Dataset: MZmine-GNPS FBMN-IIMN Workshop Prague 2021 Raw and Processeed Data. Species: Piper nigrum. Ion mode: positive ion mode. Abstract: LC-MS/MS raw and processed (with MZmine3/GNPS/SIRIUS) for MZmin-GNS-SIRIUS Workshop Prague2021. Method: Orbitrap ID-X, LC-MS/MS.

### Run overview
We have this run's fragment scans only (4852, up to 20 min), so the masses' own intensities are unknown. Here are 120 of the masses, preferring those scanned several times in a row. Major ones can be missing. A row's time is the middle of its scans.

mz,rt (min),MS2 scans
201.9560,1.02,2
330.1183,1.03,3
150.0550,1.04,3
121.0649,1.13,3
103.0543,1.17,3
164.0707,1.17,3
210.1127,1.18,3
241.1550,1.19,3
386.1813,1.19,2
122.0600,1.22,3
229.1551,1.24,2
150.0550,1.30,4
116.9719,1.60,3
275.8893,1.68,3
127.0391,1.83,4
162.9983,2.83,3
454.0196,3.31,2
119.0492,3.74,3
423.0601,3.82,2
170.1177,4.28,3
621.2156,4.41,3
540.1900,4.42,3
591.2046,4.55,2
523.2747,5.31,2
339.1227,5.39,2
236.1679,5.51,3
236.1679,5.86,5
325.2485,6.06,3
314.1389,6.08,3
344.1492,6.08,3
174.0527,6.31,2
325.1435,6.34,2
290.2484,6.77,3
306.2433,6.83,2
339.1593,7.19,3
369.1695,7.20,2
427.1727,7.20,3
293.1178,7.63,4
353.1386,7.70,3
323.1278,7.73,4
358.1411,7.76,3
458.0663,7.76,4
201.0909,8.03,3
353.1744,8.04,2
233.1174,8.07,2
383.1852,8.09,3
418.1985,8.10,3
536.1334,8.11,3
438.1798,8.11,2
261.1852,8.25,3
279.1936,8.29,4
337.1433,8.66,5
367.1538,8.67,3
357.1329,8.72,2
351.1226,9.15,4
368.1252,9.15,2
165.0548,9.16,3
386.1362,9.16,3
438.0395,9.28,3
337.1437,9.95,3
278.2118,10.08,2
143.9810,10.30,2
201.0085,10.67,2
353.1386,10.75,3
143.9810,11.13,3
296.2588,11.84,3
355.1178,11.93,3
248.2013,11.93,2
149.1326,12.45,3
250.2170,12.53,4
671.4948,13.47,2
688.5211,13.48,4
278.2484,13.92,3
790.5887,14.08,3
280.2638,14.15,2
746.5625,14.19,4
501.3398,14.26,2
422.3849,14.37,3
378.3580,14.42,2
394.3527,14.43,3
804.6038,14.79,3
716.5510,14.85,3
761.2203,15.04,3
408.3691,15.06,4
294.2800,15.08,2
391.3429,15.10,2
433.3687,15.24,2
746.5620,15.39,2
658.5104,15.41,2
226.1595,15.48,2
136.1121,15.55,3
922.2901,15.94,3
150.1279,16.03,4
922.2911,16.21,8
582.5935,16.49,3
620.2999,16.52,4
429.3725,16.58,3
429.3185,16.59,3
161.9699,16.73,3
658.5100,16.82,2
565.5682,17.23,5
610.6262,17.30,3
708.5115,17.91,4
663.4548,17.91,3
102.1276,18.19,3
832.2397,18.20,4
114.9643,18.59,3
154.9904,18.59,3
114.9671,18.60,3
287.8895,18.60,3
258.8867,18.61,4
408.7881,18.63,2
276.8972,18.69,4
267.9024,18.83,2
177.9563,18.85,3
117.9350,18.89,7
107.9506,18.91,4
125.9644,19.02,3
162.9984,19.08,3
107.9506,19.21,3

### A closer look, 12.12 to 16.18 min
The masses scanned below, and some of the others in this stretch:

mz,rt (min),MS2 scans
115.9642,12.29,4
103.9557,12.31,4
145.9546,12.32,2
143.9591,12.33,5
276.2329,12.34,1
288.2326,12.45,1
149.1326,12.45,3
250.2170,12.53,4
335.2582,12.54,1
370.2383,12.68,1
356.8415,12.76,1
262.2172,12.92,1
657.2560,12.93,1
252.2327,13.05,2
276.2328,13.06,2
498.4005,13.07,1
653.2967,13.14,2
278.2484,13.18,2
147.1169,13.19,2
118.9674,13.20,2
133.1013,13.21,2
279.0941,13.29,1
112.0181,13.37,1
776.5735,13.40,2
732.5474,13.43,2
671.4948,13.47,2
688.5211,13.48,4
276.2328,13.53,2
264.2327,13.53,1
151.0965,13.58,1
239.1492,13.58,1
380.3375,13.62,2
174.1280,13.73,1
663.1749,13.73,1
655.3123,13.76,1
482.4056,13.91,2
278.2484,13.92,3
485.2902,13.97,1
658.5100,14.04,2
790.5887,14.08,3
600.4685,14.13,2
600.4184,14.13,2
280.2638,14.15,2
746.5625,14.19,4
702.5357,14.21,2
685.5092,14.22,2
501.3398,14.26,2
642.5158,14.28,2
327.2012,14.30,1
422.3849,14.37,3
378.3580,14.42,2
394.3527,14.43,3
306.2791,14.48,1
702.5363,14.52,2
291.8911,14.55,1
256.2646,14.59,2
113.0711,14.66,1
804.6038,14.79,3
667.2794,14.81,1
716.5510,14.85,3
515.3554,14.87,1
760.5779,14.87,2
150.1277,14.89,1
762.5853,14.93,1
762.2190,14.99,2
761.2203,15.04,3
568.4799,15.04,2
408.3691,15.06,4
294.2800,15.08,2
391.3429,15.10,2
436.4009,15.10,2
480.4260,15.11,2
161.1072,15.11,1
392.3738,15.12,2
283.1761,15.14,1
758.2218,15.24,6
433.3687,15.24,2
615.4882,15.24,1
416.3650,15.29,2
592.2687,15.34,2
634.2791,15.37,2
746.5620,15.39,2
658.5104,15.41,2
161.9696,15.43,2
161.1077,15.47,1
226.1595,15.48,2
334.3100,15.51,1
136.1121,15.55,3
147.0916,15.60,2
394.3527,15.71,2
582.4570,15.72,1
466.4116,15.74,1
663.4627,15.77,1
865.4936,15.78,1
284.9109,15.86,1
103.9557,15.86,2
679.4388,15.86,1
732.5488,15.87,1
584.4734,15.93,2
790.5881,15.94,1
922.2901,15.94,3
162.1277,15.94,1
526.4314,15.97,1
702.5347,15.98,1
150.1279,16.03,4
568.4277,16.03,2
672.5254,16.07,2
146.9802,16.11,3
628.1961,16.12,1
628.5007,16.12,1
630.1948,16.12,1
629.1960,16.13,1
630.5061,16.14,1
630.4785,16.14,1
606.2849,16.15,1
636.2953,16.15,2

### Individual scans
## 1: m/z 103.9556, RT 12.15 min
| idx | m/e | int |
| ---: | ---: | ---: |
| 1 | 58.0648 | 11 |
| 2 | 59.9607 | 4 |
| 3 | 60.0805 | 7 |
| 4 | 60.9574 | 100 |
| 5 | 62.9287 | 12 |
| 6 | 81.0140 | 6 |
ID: Reads as inorganic or metal-containing ion. Confidence 0.80.

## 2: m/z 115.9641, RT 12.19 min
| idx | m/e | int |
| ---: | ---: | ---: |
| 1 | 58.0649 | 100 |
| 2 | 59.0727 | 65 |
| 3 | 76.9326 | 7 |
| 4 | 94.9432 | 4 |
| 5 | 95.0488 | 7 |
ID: Likely nickel adduct ion: NiC2H4NO+. This scan alone may not settle the call. Confidence 0.85.

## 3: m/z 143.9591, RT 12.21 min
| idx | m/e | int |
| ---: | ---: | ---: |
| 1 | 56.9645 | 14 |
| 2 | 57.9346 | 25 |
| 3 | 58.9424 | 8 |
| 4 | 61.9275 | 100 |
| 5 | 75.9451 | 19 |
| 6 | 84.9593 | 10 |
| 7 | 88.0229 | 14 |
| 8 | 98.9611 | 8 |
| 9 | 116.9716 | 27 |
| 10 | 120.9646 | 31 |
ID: Reads as inorganic or metal-containing ion. Confidence 0.80.

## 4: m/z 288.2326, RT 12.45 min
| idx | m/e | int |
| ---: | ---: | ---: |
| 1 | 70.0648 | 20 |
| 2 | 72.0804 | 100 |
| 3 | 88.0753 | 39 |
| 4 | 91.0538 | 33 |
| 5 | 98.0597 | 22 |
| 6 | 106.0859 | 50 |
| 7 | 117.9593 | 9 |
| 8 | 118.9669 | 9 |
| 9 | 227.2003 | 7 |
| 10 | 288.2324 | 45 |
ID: Best ion formula, uncertain: C19H30NO+. Confidence 0.72.
Fragment ions:
- 70.0648 C4H8N+
- 72.0804 C4H10N+
- 88.0753 C4H10NO+
- 91.0538 C7H7+
- 98.0597 C5H8NO+
- 288.2324 C19H30NO+ precursor
Structure candidates for C19H29NO [M+H]+, most likely first:
- 9-phenyl-1-pyrrolidin-1-ylnonan-1-one, O=C(CCCCCCCCc1ccccc1)N1CCCC1 0.27
- none of these 0.73

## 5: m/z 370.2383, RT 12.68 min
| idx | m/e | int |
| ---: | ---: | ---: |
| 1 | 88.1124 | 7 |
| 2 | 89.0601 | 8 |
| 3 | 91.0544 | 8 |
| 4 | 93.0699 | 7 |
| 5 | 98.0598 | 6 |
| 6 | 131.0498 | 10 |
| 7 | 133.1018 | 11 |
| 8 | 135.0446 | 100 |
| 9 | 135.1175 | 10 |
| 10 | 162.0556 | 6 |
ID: Low-mass fragments fit 98.0598 C5H8NO+, 93.0699 C7H9+, 91.0544 C7H7+, 89.0601 C4H9O2+, 88.1124 C5H14N+.

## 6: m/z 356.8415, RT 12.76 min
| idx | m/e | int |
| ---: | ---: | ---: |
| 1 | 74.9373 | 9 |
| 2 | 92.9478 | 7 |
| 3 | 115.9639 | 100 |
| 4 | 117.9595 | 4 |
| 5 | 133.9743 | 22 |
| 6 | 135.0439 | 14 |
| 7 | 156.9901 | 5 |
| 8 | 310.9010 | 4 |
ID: Reads as inorganic or metal-containing ion. Confidence 0.80.

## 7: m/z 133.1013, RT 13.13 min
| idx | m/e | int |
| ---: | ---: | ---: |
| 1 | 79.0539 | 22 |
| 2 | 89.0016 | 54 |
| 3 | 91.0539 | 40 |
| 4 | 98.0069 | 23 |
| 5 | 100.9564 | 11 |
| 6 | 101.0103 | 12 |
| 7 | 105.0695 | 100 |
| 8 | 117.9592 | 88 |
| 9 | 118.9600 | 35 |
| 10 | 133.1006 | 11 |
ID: The ion is C10H13+. Some main peaks are unassigned, so the spectrum may be mixed.

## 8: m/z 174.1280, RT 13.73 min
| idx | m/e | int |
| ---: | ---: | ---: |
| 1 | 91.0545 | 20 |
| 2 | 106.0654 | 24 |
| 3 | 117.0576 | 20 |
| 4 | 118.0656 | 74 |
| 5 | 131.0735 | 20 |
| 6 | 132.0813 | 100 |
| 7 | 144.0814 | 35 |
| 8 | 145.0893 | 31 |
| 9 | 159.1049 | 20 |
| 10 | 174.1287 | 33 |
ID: Best ion formula, uncertain: C12H16N+. This spectrum alone may not be enough to confirm it. Confidence 0.55.
Fragment ions:
- 91.0545 C7H7+
- 106.0654 C7H8N+
- 117.0576 C8H7N+•
- 118.0656 C8H8N+
- 131.0735 C9H9N+•
- 132.0813 C9H10N+
- 174.1287 C12H16N+ precursor
Structure candidates for C12H15N [M+H]+, most likely first:
- 2,2,4-Trimethyl-1,2-dihydroquinoline, CC1=CC(C)(C)Nc2ccccc21 0.47
- none of these 0.53

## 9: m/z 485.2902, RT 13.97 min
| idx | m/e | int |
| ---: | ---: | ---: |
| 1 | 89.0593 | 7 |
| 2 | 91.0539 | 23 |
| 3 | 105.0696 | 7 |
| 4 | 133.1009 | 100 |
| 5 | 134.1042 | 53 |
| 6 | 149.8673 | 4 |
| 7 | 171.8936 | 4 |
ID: [M+H]+ of C29H40O6; best candidate, uncertain: CCCc1ccc(C2OC(C(O)CO)C3OC(c4ccc(CCC)cc4)OC(CCC)C3O2)cc1. Confidence 0.63. Class: Benzene and substituted derivatives.
Fragment ions:
- 91.0539 C7H7+
- 105.0696 C8H9+
- 133.1009 C10H13+
Structure candidates for C29H40O6 [M+H]+, most likely first:
- CCCc1ccc(C2OC(C(O)CO)C3OC(c4ccc(CCC)cc4)OC(CCC)C3O2)cc1 0.63
- none of these 0.37

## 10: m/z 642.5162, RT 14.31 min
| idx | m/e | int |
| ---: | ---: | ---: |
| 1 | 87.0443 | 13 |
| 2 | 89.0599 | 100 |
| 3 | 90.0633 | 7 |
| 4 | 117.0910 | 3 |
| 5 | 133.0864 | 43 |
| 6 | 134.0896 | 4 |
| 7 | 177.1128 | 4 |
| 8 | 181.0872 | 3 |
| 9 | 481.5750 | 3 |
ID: Low-mass fragments fit 89.0599 C4H9O2+, 87.0443 C4H7O2+. Often a marker: 89.0599 (polyethylene glycol unit); isomers are possible.

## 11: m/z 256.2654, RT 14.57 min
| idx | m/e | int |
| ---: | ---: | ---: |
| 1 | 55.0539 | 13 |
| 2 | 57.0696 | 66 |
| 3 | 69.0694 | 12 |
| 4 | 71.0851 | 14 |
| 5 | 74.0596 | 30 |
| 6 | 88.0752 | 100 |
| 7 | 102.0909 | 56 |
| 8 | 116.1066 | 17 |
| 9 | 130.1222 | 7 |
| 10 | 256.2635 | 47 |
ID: Low-mass fragments fit 55.0539 C4H7+.

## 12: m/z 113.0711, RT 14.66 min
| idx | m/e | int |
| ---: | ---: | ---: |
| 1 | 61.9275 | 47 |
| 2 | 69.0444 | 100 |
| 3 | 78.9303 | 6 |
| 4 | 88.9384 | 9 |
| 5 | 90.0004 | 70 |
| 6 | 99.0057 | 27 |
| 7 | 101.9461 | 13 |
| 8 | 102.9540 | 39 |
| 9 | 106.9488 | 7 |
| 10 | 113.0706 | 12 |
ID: Best ion formula, uncertain: C5H9N2O+. This spectrum alone may not be enough to confirm it. Some main peaks are unassigned, so the spectrum may be mixed.

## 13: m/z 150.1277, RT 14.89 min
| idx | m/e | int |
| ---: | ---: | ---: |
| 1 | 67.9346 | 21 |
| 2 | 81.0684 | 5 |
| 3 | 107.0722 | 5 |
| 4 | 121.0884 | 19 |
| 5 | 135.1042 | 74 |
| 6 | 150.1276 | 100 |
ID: The ion is C10H16N+. Confidence 0.97.
Fragment ions:
- 121.0884 C8H11N+•
- 135.1042 C9H13N+•
- 150.1276 C10H16N+ precursor

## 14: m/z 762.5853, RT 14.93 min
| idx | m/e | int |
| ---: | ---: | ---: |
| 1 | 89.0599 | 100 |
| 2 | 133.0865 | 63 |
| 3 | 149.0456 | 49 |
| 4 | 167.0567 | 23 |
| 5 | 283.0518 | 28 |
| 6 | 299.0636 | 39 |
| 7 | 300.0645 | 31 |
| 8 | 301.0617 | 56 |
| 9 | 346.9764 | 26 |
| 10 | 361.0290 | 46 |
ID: Low-mass fragments fit 149.0456 C6H5N4O+, 89.0599 C4H9O2+. Often a marker: 89.0599 (polyethylene glycol unit); isomers are possible.

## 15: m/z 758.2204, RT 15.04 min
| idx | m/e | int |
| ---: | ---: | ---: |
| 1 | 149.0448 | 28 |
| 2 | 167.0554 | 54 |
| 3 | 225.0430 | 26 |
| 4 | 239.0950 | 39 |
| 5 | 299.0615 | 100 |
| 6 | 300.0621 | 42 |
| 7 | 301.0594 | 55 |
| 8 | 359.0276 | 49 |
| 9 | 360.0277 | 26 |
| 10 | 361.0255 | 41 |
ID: Reads as siloxane background ion. This scan alone may not settle the call. Confidence 0.93.

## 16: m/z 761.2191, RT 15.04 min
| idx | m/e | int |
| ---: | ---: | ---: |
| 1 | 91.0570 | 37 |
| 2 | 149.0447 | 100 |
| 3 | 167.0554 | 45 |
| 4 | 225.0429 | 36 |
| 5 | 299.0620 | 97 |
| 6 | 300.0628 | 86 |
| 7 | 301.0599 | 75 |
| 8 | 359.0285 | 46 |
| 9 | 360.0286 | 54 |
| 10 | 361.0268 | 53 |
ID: Unassigned.

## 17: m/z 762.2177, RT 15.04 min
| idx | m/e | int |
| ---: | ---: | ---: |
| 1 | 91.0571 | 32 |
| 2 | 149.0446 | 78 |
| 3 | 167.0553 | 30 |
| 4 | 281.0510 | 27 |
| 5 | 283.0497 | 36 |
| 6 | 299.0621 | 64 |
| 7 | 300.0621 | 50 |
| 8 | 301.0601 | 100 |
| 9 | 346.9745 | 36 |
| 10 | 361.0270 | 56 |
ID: No confident match or formula.

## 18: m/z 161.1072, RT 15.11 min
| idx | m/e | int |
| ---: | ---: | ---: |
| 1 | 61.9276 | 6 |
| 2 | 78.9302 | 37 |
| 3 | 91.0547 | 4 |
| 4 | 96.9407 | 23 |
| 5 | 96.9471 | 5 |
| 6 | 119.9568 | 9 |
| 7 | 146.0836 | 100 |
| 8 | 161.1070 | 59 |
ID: Ion C10H13N2+, likely [M+H]+ of C10H12N2; structure open. Confidence 0.76.
Fragment ions:
- 146.0836 C9H10N2+•
- 161.1070 C10H13N2+ precursor

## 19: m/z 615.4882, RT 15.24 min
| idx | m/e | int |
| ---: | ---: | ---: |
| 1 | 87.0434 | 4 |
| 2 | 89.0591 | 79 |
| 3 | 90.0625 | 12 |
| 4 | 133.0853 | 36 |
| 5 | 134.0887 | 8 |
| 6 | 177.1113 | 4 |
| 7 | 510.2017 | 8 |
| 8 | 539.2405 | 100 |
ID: Best ion formula, uncertain: C31H68NO10+. The selected precursor is its M+1 isotope peak. Confidence 0.56.

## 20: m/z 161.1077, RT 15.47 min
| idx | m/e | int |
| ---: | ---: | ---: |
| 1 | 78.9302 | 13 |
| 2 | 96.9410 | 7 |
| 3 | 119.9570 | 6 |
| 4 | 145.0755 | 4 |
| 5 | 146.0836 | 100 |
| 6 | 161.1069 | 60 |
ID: Ion C10H13N2+, likely [M+H]+ of C10H12N2; structure open. Confidence 0.74.
Fragment ions:
- 146.0836 C9H10N2+•
- 161.1069 C10H13N2+ precursor

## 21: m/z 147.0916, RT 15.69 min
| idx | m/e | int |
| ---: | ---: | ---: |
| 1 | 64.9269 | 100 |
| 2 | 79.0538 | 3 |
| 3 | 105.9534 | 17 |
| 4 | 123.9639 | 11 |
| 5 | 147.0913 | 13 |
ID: Best ion formula, uncertain: C9H11N2+. This spectrum alone may not be enough to confirm it. Some main peaks are unassigned, so the spectrum may be mixed.

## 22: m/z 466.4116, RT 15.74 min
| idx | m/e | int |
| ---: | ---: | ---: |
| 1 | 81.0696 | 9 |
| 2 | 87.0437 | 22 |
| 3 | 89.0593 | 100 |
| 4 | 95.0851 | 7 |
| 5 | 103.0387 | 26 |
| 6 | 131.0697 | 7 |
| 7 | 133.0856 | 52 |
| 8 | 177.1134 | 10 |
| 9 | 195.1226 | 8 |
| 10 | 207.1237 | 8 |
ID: Low-mass fragments fit 133.0856 C6H13O3+, 131.0697 C6H11O3+, 103.0387 C4H7O3+, 95.0851 C7H11+, 89.0593 C4H9O2+, 87.0437 C4H7O2+, 81.0696 C6H9+. Often a marker: 133.0856 (polyethylene glycol unit), 89.0593 (polyethylene glycol unit); isomers are possible.

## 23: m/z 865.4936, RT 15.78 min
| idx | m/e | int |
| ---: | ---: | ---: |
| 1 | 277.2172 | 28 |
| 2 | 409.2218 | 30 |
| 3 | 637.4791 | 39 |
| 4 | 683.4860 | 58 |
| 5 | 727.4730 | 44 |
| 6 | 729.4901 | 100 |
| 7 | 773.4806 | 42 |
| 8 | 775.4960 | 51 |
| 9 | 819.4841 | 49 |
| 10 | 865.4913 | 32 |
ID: Precursor loses CH2O2 to 819.4841.

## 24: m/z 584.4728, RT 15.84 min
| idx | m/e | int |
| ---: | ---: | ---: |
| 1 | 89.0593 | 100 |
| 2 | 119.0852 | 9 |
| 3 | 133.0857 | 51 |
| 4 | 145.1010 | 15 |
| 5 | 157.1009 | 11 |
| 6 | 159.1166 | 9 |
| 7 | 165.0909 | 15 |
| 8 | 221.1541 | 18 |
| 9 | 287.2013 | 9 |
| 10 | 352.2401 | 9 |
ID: Ion C30H66NO9+, likely [M+NH4]+ of C30H62O9; structure open. Confidence 0.92. Class: Organooxygen compounds. This scan alone may not settle the call.
Fragment ions:
- 89.0593 C4H9O2+
- 119.0852 C9H11+
- 133.0857 C6H13O3+
- 145.1010 C11H13+
- 157.1009 C12H13+
- 159.1166 C12H15+
- 165.0909 C10H13O2+
Structure candidates for C30H62O9 [M+NH4]+, most likely first:
- CCCCCCCCCCCCCCOCCOCCOCCOCCOCCOCCOCCOCCO 0.41
- none of these 0.59

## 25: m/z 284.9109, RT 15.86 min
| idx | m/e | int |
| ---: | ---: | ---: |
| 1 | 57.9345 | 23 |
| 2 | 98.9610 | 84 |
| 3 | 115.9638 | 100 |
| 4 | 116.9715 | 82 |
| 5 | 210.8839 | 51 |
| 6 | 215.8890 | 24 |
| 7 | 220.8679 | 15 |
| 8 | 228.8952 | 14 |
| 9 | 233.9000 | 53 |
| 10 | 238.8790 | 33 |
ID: Reads as inorganic or metal-containing ion. Confidence 0.80.

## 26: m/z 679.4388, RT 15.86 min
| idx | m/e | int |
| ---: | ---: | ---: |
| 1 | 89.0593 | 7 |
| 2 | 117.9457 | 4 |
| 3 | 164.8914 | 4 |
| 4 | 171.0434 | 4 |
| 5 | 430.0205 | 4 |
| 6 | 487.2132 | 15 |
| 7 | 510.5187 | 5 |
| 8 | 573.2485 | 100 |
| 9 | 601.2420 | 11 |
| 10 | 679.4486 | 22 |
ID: Best ion formula, uncertain: C33H68KO11+. Another ion of the same compound would help confirm this. Some main peaks are unassigned, so the spectrum may be mixed.

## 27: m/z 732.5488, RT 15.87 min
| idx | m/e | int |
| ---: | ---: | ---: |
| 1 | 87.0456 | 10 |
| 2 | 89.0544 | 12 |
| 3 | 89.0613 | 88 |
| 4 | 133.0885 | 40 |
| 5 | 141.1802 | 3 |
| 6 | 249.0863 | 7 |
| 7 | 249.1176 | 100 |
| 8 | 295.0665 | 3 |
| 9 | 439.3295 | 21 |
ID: The ion is C36H78NO13+. This scan alone may not settle the call. Some main peaks are unassigned, so the spectrum may be mixed.

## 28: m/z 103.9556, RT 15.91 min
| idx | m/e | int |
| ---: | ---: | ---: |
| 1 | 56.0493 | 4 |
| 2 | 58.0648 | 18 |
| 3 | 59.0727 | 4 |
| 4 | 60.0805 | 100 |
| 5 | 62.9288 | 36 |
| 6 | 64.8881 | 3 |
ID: No annotation.

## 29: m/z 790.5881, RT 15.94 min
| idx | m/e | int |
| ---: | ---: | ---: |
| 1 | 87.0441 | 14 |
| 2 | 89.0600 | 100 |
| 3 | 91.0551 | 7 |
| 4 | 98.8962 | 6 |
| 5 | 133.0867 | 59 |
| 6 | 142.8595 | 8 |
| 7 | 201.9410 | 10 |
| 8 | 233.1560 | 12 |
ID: Low-mass fragments fit 89.0600 C4H9O2+, 87.0441 C4H7O2+. Often a marker: 89.0600 (polyethylene glycol unit); isomers are possible.

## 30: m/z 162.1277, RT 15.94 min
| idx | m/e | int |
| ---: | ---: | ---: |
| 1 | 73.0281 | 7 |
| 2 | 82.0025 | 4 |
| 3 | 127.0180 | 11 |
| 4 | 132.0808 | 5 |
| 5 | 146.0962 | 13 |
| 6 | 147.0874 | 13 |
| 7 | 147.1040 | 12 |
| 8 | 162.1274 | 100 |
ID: Best ion formula, uncertain: C11H16N+.

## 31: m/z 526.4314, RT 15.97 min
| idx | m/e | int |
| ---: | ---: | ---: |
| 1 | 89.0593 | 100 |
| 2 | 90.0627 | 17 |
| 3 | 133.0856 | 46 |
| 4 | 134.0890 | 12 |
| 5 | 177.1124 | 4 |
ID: Ion C27H60NO8+, likely [M+NH4]+ of C27H56O8; structure open. Confidence 0.89. Class: Organooxygen compounds.
Structure candidates for C27H56O8 [M+NH4]+, most likely first:
- CCCCCCCCCCCCCOCCOCCOCCOCCOCCOCCOCCO 0.12
- CCCCCCCCCCCC(C)OCCOCCOCCOCCOCCOCCOCCO (in silico) 0.06
- none of these 0.82

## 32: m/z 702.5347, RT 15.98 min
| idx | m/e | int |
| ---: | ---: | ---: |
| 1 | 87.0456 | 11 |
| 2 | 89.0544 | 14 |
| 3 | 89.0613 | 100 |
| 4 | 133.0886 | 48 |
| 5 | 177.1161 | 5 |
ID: Best ion formula, uncertain: C35H76NO12+. Some main peaks are unassigned, so the spectrum may be mixed.

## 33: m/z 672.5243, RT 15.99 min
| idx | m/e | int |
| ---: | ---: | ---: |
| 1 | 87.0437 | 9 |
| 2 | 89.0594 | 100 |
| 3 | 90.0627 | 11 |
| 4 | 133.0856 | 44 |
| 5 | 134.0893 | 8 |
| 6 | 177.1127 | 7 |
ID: [M+NH4]+ of C34H70O11; a weak lead is CCCCCCCCCCCCCCOCCOCCOCCOCCOCCOCCOCCOCCOCCOCCO or something close to it. Confidence 0.52. Class: Organooxygen compounds.
Fragment ions:
- 87.0437 C4H7O2+
- 89.0594 C4H9O2+
- 133.0856 C6H13O3+
Structure candidates for C34H70O11 [M+NH4]+, most likely first:
- CCCCCCCCCCCCCCOCCOCCOCCOCCOCCOCCOCCOCCOCCOCCO 0.39
- none of these 0.61

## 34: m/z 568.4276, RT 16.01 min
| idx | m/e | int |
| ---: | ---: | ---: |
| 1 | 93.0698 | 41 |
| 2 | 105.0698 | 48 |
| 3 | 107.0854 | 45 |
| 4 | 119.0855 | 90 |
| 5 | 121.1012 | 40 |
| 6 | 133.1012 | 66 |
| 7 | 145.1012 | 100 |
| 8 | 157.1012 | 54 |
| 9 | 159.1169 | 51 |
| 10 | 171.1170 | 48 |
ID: Low-mass fragments fit 171.1170 C13H15+, 159.1169 C12H15+, 157.1012 C12H13+, 145.1012 C11H13+, 133.1012 C10H13+, 121.1012 C9H13+, 119.0855 C9H11+, 107.0854 C8H11+, 105.0698 C8H9+, 93.0698 C7H9+. Tentative formulas, best first: C36H59NO2P+ 0.13.

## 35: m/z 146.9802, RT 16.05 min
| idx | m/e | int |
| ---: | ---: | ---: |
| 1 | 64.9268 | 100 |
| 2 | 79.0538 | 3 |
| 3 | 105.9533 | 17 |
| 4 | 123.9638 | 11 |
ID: Reads as inorganic or metal-containing ion. This scan alone may not settle the call. Confidence 0.76.

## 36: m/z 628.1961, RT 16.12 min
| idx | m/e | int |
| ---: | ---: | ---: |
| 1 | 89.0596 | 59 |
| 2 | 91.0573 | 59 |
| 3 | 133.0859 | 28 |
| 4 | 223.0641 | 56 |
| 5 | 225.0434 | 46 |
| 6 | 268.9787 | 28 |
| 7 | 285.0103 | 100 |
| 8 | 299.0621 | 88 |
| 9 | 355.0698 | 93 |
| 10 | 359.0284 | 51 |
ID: Reads as siloxane background ion. Confidence 0.95.

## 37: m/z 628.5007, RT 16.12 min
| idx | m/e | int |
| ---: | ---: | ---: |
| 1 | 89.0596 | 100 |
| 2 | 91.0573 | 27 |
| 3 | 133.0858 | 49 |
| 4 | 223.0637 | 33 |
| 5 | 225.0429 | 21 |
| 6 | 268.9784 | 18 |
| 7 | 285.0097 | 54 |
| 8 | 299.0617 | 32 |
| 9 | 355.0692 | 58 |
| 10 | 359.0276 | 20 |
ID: Low-mass fragments fit 133.0858 C6H13O3+, 89.0596 C4H9O2+. Often a marker: 133.0858 (polyethylene glycol unit), 89.0596 (polyethylene glycol unit); isomers are possible.

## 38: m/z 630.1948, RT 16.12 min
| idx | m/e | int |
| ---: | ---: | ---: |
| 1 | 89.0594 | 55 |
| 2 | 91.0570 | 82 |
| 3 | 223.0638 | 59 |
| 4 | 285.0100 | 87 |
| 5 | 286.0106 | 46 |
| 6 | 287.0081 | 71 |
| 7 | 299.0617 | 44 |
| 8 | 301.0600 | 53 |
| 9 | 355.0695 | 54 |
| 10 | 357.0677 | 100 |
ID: Low-mass fragments fit 89.0594 C4H9O2+. Often a marker: 89.0594 (polyethylene glycol unit); isomers are possible.

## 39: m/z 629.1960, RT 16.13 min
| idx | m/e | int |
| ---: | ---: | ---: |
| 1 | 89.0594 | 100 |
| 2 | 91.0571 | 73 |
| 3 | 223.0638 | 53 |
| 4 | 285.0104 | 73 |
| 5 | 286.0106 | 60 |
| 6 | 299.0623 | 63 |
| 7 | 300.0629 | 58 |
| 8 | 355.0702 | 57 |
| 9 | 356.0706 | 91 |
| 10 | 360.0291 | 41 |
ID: Low-mass fragments fit 89.0594 C4H9O2+. Often a marker: 89.0594 (polyethylene glycol unit); isomers are possible.

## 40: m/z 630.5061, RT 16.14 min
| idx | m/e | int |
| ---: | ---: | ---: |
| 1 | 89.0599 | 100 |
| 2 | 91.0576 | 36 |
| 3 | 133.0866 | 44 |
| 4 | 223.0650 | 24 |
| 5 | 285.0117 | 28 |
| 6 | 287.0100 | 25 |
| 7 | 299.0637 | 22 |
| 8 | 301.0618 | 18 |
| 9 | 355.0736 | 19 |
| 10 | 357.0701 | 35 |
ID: Low-mass fragments fit 89.0599 C4H9O2+. Often a marker: 89.0599 (polyethylene glycol unit); isomers are possible.

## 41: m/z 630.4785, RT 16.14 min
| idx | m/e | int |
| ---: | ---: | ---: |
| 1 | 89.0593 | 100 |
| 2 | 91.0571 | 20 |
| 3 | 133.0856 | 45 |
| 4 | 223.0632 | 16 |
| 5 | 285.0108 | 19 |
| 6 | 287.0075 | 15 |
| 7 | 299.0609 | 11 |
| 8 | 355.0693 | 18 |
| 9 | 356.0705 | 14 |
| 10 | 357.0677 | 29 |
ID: Best ion formula, uncertain: C31H68NO11+.

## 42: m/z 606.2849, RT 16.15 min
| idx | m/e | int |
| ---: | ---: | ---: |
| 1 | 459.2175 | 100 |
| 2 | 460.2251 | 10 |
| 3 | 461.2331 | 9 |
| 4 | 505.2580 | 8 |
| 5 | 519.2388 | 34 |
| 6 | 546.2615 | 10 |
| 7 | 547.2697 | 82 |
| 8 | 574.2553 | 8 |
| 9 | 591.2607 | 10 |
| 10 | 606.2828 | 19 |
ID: Tentative formulas, best first: C38H40NO6+ 0.39; C30H44N3O8S+ 0.15.

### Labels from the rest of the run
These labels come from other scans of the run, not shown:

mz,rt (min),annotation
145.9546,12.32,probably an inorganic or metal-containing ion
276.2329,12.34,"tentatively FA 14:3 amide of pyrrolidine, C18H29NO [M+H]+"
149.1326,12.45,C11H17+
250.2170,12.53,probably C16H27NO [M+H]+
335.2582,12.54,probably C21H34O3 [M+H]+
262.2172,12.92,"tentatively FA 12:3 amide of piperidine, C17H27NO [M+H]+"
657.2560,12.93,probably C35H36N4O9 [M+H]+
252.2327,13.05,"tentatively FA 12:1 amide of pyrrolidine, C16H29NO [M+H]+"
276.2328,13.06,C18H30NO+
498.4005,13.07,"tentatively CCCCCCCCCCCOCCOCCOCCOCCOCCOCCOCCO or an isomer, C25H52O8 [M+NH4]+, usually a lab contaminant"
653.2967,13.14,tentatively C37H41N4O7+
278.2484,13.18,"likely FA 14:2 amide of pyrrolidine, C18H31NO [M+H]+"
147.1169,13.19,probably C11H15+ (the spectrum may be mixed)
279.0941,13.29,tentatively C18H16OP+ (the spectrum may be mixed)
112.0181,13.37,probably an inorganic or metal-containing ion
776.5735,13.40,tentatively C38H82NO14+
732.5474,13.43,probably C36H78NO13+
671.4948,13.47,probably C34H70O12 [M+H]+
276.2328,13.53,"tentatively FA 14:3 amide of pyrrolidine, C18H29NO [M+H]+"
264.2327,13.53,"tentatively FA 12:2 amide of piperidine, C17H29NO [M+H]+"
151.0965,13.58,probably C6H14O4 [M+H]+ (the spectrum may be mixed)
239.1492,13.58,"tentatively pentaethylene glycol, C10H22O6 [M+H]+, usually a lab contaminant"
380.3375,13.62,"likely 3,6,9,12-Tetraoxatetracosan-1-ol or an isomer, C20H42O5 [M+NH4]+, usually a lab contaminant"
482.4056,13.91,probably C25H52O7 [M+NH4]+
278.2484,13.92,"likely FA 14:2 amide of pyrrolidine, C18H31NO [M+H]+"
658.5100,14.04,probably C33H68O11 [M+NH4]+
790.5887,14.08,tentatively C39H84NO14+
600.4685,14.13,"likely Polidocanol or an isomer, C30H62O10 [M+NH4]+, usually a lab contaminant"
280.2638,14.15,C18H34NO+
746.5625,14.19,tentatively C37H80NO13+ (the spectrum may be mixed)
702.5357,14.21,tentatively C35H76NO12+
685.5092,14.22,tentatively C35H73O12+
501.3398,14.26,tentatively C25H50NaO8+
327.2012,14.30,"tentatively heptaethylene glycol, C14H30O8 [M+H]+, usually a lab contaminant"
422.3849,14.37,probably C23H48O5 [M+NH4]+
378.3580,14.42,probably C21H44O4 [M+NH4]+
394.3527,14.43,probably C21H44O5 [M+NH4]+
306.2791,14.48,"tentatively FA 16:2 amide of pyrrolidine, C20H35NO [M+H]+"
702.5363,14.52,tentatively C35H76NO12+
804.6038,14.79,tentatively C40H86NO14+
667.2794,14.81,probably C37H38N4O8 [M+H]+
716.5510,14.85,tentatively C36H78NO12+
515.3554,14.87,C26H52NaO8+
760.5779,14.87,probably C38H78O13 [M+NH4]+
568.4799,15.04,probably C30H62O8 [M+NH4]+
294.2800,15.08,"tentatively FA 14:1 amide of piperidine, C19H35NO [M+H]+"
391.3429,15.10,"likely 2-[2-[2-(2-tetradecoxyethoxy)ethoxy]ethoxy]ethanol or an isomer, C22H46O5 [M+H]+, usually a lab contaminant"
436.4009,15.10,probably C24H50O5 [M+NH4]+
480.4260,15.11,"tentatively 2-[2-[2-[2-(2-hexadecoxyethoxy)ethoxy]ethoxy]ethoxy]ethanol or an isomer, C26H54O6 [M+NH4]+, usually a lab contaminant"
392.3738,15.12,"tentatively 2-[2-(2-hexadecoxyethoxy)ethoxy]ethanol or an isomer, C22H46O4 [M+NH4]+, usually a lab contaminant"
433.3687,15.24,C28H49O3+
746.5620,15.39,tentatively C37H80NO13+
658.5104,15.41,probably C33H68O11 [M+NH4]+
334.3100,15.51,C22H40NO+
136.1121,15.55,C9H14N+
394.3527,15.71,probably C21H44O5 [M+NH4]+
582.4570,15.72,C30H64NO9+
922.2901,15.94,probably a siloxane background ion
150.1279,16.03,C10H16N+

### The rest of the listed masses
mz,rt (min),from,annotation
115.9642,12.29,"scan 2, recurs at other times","probably a nickel adduct ion (perhaps background, or a peak's tail)"
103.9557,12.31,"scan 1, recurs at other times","probably an inorganic or metal-containing ion (perhaps background, or a peak's tail)"
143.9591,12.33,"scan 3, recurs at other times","probably an inorganic or metal-containing ion (perhaps background, or a peak's tail)"
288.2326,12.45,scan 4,tentatively C19H30NO+
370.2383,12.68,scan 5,unknown
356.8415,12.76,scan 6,probably an inorganic or metal-containing ion
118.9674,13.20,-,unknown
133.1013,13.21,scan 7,probably C10H13+ (the spectrum may be mixed)
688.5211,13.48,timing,probably [M+NH4]+ of the molecule that gives 671.4948 (C34H70O12)
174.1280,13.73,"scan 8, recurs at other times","tentatively C12H16N+ (perhaps background, or a peak's tail)"
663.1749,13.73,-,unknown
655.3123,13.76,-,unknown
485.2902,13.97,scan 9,"tentatively CCCc1ccc(C2OC(C(O)CO)C3OC(c4ccc(CCC)cc4)OC(CCC)C3O2)cc1, C29H40O6 [M+H]+"
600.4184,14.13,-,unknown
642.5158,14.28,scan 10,unknown
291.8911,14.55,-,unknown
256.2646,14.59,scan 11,unknown
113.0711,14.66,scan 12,tentatively C5H9N2O+ (the spectrum may be mixed)
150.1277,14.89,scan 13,C10H16N+
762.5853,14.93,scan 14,unknown
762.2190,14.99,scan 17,unknown
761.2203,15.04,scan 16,unknown
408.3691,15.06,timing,"probably [M+NH4]+ of the molecule that gives 391.3429 (C22H46O5), usually a lab contaminant"
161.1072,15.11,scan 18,probably C10H12N2 [M+H]+
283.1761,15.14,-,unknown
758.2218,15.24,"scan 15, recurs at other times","probably a siloxane background ion (perhaps background, or a peak's tail)"
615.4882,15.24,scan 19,perhaps an isotope peak of C31H68NO10+
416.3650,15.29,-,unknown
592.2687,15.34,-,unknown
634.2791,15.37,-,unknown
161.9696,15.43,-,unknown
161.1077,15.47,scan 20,probably C10H12N2 [M+H]+
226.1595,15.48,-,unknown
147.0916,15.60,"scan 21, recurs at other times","tentatively C9H11N2+ (the spectrum may be mixed) (perhaps background, or a peak's tail)"
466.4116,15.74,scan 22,unknown
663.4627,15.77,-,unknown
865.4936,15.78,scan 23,unknown
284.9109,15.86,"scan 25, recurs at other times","probably an inorganic or metal-containing ion (perhaps background, or a peak's tail)"
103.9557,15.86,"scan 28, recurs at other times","unknown (perhaps background, or a peak's tail)"
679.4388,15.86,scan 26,tentatively C33H68KO11+ (the spectrum may be mixed)
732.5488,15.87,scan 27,probably C36H78NO13+ (the spectrum may be mixed)
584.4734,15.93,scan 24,"probably C30H62O9 [M+NH4]+, in a PEG-type series, so probably a contaminant"
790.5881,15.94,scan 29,unknown
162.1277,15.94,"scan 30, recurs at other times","tentatively C11H16N+ (perhaps background, or a peak's tail)"
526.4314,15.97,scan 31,probably C27H56O8 [M+NH4]+
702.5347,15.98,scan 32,tentatively C35H76NO12+ (the spectrum may be mixed)
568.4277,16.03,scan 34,unknown
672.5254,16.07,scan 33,"tentatively CCCCCCCCCCCCCCOCCOCCOCCOCCOCCOCCOCCOCCOCCOCCO or an isomer, C34H70O11 [M+NH4]+, usually a lab contaminant"
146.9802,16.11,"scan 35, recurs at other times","probably an inorganic or metal-containing ion (perhaps background, or a peak's tail)"
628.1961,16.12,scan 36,probably a siloxane background ion
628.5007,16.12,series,"likely an ethoxylated polymer, in a series 44.026 Da apart in neutral mass"
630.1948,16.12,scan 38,unknown
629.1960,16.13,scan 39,unknown
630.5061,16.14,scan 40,unknown
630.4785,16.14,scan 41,tentatively C31H68NO11+
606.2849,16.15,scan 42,unknown
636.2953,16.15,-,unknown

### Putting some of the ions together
- At 13.47 min, 2 masses probably come from one molecule, C34H70O12: 671.4948 [M+H]+ and 688.5211 [M+NH4]+.
- At 15.10 min, 2 masses probably come from one molecule, likely 2-[2-[2-(2-tetradecoxyethoxy)ethoxy]ethoxy]ethanol or an isomer (C22H46O5), usually a lab contaminant: 391.3429 [M+H]+ and 408.3691 [M+NH4]+.